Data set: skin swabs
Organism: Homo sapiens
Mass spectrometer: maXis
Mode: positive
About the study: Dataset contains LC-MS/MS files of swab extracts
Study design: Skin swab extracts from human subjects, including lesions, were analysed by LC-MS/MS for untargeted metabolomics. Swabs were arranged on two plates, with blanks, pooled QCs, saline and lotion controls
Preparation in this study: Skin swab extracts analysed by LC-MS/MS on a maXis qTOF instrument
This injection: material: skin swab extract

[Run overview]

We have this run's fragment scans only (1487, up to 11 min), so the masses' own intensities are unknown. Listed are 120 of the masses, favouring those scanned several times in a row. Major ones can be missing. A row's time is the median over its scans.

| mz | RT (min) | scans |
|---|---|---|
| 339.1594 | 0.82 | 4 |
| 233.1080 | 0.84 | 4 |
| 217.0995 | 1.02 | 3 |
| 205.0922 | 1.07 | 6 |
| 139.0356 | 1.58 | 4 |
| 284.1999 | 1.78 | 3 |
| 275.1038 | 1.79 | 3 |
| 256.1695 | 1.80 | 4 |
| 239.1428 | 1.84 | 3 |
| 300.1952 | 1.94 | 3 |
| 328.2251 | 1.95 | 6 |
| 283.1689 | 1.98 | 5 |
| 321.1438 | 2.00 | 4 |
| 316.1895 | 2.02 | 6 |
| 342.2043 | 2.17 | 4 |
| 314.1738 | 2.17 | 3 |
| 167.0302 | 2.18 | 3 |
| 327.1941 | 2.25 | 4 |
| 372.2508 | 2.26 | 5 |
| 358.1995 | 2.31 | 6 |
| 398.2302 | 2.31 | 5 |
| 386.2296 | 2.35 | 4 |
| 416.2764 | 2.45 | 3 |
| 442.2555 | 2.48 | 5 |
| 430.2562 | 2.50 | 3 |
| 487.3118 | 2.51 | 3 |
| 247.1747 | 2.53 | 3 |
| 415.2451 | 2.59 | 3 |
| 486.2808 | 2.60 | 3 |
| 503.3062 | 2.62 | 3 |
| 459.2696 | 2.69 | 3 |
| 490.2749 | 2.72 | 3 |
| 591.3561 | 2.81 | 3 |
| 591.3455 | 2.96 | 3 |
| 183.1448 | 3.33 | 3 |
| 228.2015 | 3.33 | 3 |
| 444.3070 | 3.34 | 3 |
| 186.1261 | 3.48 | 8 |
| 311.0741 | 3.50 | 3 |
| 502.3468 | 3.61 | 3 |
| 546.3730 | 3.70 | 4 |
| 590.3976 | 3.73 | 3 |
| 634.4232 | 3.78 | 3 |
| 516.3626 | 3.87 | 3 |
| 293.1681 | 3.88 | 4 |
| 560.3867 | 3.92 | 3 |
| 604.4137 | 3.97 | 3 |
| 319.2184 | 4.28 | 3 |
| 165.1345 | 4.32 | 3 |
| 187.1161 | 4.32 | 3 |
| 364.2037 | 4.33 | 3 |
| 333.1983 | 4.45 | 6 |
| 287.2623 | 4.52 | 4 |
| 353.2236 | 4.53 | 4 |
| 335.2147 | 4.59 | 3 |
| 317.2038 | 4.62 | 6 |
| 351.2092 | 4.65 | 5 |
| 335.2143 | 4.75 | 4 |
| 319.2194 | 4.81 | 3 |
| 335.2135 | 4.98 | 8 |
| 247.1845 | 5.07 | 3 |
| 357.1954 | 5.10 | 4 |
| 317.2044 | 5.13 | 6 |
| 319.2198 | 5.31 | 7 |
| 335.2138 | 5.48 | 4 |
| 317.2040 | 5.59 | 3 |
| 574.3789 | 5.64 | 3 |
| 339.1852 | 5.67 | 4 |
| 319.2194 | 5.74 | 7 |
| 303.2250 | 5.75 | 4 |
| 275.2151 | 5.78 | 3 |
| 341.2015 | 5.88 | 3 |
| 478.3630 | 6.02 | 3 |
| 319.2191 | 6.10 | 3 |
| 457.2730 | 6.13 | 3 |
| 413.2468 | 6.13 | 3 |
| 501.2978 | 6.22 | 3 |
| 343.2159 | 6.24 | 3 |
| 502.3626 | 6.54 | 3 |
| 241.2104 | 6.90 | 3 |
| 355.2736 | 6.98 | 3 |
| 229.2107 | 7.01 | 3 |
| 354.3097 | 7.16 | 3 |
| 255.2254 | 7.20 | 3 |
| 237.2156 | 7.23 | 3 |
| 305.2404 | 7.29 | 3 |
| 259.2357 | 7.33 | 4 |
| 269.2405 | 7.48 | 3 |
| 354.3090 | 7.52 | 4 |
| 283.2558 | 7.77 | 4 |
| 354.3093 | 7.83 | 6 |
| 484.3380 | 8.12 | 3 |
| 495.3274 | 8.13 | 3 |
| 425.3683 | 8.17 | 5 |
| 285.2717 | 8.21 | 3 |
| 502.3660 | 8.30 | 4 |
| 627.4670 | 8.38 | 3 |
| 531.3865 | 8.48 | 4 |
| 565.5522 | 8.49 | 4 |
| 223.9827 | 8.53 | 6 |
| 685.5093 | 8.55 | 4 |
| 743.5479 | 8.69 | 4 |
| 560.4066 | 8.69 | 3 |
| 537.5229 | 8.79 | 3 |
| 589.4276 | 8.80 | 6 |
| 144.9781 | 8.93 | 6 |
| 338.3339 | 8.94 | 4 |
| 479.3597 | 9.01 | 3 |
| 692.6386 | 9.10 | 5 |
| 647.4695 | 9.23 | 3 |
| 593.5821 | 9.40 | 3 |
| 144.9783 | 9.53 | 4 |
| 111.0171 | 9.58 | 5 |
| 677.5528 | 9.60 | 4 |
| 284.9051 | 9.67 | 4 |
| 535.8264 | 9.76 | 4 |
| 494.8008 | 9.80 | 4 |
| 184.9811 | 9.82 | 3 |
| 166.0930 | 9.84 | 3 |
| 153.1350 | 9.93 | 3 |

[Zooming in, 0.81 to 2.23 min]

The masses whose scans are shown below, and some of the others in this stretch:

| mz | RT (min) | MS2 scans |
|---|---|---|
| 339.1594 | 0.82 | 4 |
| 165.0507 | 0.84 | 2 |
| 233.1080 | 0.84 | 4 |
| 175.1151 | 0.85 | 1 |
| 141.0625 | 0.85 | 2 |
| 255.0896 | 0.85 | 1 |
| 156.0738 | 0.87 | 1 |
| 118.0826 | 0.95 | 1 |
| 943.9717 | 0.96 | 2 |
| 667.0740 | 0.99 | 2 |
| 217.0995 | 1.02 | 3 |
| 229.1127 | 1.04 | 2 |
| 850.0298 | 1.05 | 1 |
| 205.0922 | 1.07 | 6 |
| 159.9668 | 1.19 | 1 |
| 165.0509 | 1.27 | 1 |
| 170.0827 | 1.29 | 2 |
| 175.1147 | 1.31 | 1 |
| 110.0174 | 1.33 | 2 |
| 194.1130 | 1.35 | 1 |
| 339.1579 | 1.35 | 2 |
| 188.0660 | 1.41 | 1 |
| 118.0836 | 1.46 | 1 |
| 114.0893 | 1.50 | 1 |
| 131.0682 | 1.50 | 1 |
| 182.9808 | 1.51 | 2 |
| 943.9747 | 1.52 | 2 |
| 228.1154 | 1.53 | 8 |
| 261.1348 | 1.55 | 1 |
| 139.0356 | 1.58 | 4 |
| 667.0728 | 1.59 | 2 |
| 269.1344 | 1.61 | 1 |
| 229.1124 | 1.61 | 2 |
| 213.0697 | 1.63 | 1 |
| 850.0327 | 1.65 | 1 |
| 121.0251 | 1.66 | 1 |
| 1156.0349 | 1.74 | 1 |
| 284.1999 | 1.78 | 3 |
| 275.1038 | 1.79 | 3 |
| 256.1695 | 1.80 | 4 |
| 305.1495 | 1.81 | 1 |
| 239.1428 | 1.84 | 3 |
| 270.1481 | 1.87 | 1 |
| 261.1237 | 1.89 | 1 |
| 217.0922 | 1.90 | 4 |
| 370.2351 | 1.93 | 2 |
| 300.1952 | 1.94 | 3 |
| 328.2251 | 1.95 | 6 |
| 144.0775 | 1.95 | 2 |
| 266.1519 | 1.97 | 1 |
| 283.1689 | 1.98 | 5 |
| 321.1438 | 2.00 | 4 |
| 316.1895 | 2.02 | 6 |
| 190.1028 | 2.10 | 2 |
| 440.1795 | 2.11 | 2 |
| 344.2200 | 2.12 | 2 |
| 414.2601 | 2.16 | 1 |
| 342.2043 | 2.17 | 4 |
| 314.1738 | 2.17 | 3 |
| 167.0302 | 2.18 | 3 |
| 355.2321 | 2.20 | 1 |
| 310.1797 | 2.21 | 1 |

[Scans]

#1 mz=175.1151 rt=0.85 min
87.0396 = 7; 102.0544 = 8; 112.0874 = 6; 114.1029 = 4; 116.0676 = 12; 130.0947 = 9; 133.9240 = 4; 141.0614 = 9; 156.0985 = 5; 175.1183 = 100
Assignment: Best ion formula, uncertain: C8H16NO3+. What was isolated is the M+1 isotope of that ion.

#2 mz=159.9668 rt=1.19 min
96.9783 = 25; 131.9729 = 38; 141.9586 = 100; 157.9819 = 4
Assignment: Reads as inorganic or metal-containing ion. A better scan would help confirm this. Confidence 0.72.

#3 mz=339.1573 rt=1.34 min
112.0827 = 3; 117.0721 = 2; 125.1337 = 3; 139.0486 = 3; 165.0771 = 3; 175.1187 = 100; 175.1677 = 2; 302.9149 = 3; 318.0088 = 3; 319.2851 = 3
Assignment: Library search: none. Tentative formulas, best first: C13H27N2O6S+ 0.10.

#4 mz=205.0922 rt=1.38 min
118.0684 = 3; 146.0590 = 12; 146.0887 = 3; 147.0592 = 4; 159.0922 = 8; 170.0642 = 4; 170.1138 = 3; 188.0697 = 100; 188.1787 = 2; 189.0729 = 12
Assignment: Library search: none. Tentative formulas, best first: C9H12F3N2+ 0.20.

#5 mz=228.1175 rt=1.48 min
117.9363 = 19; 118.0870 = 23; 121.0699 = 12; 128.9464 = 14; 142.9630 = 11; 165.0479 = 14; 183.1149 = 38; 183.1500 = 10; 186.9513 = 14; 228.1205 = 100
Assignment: Best ion formula, uncertain: C9H19NNaO4+. This ion alone may not settle the call.

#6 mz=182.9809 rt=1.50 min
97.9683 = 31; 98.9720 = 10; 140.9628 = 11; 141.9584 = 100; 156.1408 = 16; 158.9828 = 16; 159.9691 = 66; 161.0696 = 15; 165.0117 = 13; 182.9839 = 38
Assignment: Reads as inorganic or metal-containing ion. Confidence 0.80.

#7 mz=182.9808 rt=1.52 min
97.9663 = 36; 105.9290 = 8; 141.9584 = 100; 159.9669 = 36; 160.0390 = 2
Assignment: Reads as inorganic or metal-containing ion. Confidence 0.80.

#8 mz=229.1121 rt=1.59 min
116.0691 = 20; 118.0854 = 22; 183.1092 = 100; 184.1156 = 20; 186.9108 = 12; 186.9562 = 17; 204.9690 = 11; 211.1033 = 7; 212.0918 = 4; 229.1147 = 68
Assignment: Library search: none. Formula: undetermined. Low-mass fragments fit 116.0691 C5H10NO2+.

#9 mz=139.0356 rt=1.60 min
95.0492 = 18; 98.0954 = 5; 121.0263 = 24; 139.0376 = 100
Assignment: Best ion formula, uncertain: C5H8NaO3+. Confidence 0.51.
Peaks: 121.0263: C5H6NaO2+ loss of H2O; 139.0376: C5H8NaO3+ (precursor)
Possible structures for C5H8O3 [M+Na]+ (probability): Levulinic acid, CC(=O)CCC(=O)O: 0.41; not listed: 0.59

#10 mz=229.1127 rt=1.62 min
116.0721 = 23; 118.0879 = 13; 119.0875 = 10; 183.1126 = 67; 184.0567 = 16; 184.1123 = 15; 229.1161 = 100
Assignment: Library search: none. Formula: undetermined.

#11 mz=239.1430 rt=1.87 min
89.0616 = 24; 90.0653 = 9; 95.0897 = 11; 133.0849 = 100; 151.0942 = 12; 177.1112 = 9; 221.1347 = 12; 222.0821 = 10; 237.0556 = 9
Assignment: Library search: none. Tentative formulas, best first: C10H24O4P+ 0.10.

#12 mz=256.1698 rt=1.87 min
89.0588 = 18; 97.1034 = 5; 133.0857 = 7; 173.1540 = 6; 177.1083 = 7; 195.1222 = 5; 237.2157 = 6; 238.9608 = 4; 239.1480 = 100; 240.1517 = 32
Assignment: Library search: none. Tentative formulas, best first: C14H26NOS+ 0.17.

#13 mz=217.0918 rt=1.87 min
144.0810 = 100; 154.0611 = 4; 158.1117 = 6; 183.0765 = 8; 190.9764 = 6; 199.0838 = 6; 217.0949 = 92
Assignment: Best ion formula, uncertain: C10H14N2NaO2+. A better scan would help confirm this. Confidence 0.55.
Peaks: 144.0810: C10H10N+; 154.0611: C9H9NNa+ loss of CH5NO2; 199.0838: C10H12N2NaO+ loss of H2O; 217.0949: C10H14N2NaO2+ (precursor)

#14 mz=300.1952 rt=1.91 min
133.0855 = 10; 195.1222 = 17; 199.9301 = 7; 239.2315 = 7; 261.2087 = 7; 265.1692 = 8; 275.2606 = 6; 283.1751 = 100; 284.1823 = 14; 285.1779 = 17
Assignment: Best ion formula, uncertain: C19H26NO2+. Some main peaks are unassigned, so the spectrum may be mixed.

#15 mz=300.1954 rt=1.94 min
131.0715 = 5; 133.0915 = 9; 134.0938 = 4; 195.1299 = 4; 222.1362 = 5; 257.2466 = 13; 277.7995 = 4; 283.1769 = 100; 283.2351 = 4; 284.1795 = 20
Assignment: Best ion formula, uncertain: C19H26NO2+. A better scan would help confirm this. Some main peaks are unassigned, so the spectrum may be mixed.

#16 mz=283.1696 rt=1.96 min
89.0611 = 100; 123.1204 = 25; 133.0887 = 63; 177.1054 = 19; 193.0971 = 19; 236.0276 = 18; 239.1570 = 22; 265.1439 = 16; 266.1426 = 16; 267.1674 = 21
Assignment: Best ion formula, uncertain: C19H23O2+. This ion alone may not settle the call.

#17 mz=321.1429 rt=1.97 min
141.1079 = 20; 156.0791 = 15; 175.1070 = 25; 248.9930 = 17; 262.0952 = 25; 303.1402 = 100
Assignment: Best ion formula, uncertain: C19H22NaO3+. This ion alone may not settle the call.

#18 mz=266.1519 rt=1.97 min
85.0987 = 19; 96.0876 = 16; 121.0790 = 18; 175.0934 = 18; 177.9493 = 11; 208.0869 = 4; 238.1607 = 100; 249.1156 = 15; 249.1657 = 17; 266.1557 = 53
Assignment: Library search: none. Tentative formulas, best first: C18H20NO+ 0.58. Top candidate: [M+H]+ of C18H19NO.

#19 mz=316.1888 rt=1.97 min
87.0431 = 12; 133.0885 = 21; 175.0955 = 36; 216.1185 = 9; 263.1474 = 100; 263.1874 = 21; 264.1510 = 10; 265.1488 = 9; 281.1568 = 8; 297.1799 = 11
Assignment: Best ion formula, uncertain: C19H26NO3+. A better scan would help confirm this. Some main peaks are unassigned, so the spectrum may be mixed.

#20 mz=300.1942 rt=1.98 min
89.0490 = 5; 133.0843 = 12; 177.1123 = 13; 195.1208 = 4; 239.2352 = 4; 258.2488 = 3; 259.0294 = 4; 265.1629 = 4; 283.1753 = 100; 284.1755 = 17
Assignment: Best ion formula, uncertain: C19H26NO2+. A better scan would help confirm this. Some main peaks are unassigned, so the spectrum may be mixed.

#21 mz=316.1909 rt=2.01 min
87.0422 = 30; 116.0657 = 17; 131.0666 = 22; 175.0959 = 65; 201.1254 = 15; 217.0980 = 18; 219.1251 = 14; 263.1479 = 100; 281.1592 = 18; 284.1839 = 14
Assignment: Best ion formula, uncertain: C19H26NO3+. A better scan would help confirm this. Some main peaks are unassigned, so the spectrum may be mixed.

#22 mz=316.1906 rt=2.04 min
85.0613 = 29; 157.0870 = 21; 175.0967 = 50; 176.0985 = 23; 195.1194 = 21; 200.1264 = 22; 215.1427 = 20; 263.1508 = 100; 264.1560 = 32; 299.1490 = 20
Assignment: Best ion formula, uncertain: C19H26NO3+. A better scan would help confirm this.

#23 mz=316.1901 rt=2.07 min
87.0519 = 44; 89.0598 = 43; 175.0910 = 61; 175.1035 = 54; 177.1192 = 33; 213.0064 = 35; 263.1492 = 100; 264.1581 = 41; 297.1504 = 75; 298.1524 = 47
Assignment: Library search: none. Formula: undetermined. Low-mass fragments fit 89.0598 C4H9O2+. Often a marker: 89.0598 (polyethylene glycol unit); isomers are possible.

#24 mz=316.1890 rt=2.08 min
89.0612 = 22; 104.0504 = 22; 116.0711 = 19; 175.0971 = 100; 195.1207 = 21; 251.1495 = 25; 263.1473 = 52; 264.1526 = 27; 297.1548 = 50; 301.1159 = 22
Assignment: Best ion formula, uncertain: C12H28NO8+. What was isolated is the M+2 isotope of that ion.

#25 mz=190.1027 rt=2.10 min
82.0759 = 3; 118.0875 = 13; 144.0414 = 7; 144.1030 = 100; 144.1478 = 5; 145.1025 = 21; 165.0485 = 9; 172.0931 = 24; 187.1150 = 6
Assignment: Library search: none. Formula: undetermined. Neutral losses: H2O to 172.0931.

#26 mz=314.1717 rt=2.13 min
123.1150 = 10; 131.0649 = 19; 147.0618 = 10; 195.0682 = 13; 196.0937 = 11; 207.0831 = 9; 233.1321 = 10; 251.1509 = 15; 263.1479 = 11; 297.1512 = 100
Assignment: Best ion formula, uncertain: C19H24NO3+. A better scan would help confirm this. Confidence 0.89.
Peaks: 123.1150: C9H15+; 233.1321: C18H17+; 297.1512: C19H21O3+ loss of NH3

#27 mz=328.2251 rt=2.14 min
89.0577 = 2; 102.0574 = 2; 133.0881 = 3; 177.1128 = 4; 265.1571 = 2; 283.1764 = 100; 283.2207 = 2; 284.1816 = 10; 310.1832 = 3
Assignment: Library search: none. Tentative formulas, best first: C16H30N3O4+ 0.12.

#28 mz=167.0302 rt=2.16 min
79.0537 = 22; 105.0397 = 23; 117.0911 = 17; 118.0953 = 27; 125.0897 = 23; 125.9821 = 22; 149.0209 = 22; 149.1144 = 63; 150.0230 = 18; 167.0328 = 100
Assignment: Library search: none. Formula: undetermined. Neutral losses: H2O to 149.0209.

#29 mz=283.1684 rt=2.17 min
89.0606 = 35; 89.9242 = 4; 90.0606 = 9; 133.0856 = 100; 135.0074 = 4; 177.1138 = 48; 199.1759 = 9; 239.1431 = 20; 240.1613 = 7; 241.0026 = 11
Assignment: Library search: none. Tentative formulas, best first: C12H28O5P+ 0.17. Low-mass fragments fit 89.0606 C4H9O2+. Often a marker: 89.0606 (polyethylene glycol unit); isomers are possible.

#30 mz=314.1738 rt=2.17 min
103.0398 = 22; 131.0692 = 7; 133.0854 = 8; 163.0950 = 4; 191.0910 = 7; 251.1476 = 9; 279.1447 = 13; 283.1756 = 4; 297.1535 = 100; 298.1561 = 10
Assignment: Ion formula C19H24NO3+; adduct and structure open. A better scan would help confirm this. Some main peaks are unassigned, so the spectrum may be mixed.

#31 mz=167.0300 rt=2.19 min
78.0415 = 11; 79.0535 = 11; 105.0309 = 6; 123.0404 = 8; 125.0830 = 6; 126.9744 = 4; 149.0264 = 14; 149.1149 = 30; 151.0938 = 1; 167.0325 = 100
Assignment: Best ion formula, uncertain: C6H8NaO4+.

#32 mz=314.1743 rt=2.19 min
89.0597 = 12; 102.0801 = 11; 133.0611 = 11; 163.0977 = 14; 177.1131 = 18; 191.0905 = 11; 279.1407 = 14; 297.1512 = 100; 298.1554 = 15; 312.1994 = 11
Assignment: Best ion formula, uncertain: C19H24NO3+. Confidence 0.84.
Peaks: 279.1407: C19H19O2+ loss of H2O + NH3; 297.1512: C19H21O3+ loss of NH3

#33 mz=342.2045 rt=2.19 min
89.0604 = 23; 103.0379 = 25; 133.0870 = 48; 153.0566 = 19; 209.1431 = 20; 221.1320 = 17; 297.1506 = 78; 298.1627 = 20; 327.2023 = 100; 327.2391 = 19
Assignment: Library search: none. Formula: undetermined. Low-mass fragments fit 103.0379 C4H7O3+, 89.0604 C4H9O2+. Often a marker: 89.0604 (polyethylene glycol unit); isomers are possible.

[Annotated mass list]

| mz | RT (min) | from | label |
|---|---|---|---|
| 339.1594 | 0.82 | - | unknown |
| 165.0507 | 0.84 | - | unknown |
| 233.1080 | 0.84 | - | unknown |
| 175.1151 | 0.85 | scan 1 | perhaps an isotope peak of C8H16NO3+ |
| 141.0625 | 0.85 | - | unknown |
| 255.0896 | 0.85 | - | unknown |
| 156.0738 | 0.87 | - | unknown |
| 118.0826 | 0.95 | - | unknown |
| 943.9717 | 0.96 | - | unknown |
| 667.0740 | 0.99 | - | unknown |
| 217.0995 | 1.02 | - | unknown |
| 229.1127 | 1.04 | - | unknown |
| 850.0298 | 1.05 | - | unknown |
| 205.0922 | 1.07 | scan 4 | unknown |
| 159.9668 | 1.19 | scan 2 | probably an inorganic or metal-containing ion |
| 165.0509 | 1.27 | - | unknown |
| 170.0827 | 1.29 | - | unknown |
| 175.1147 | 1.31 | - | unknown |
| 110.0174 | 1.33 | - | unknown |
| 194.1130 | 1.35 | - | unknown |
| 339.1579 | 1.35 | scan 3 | unknown |
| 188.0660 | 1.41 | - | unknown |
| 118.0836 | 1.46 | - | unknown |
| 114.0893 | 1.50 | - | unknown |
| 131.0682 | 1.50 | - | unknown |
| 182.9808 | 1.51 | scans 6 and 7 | probably an inorganic or metal-containing ion |
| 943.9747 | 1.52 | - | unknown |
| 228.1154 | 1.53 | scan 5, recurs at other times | tentatively C9H19NNaO4+ (perhaps background, or a peak's tail) |
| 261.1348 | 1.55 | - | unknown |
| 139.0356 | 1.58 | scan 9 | tentatively C5H8NaO3+ |
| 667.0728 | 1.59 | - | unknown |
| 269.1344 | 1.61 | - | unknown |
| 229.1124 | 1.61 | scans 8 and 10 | unknown |
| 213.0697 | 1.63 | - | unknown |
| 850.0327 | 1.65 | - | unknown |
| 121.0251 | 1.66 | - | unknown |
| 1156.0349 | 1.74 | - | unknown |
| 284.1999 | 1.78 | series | likely an ethoxylated polymer, in a series with steps of C2H4O |
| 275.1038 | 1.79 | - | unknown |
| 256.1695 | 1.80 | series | likely an ethoxylated polymer, in a series with steps of C2H4O |
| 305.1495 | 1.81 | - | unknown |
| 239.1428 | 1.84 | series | likely an ethoxylated polymer, in a series with steps of C2H4O |
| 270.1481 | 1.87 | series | likely an ethoxylated polymer, in a series with steps of C2H4O |
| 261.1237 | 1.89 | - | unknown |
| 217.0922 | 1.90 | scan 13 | tentatively C10H14N2NaO2+ |
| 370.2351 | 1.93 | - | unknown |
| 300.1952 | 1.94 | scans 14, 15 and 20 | tentatively C19H26NO2+ (the spectrum may be mixed), in a PEG-type series, so probably a contaminant |
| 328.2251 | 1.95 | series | likely an ethoxylated polymer, in a series with steps of C2H4O |
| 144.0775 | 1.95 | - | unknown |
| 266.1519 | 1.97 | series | likely an ethoxylated polymer, in a series with steps of C2H4O |
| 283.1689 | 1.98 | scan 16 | tentatively C19H23O2+, in a PEG-type series, so probably a contaminant |
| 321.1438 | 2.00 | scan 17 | tentatively C19H22NaO3+ |
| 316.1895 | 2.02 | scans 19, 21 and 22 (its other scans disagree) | tentatively C19H26NO3+ (the spectrum may be mixed) |
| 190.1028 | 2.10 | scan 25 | unknown |
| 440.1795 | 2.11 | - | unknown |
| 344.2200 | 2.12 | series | likely an ethoxylated polymer, in a series with steps of C2H4O |
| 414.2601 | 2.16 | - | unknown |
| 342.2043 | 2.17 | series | likely an ethoxylated polymer, in a series with steps of C2H4O |
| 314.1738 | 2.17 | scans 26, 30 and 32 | tentatively C19H24NO3+, in a PEG-type series, so probably a contaminant |
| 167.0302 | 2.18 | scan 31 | tentatively C6H8NaO4+ |
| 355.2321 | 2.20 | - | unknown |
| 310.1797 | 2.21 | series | likely an ethoxylated polymer, in a series with steps of C2H4O |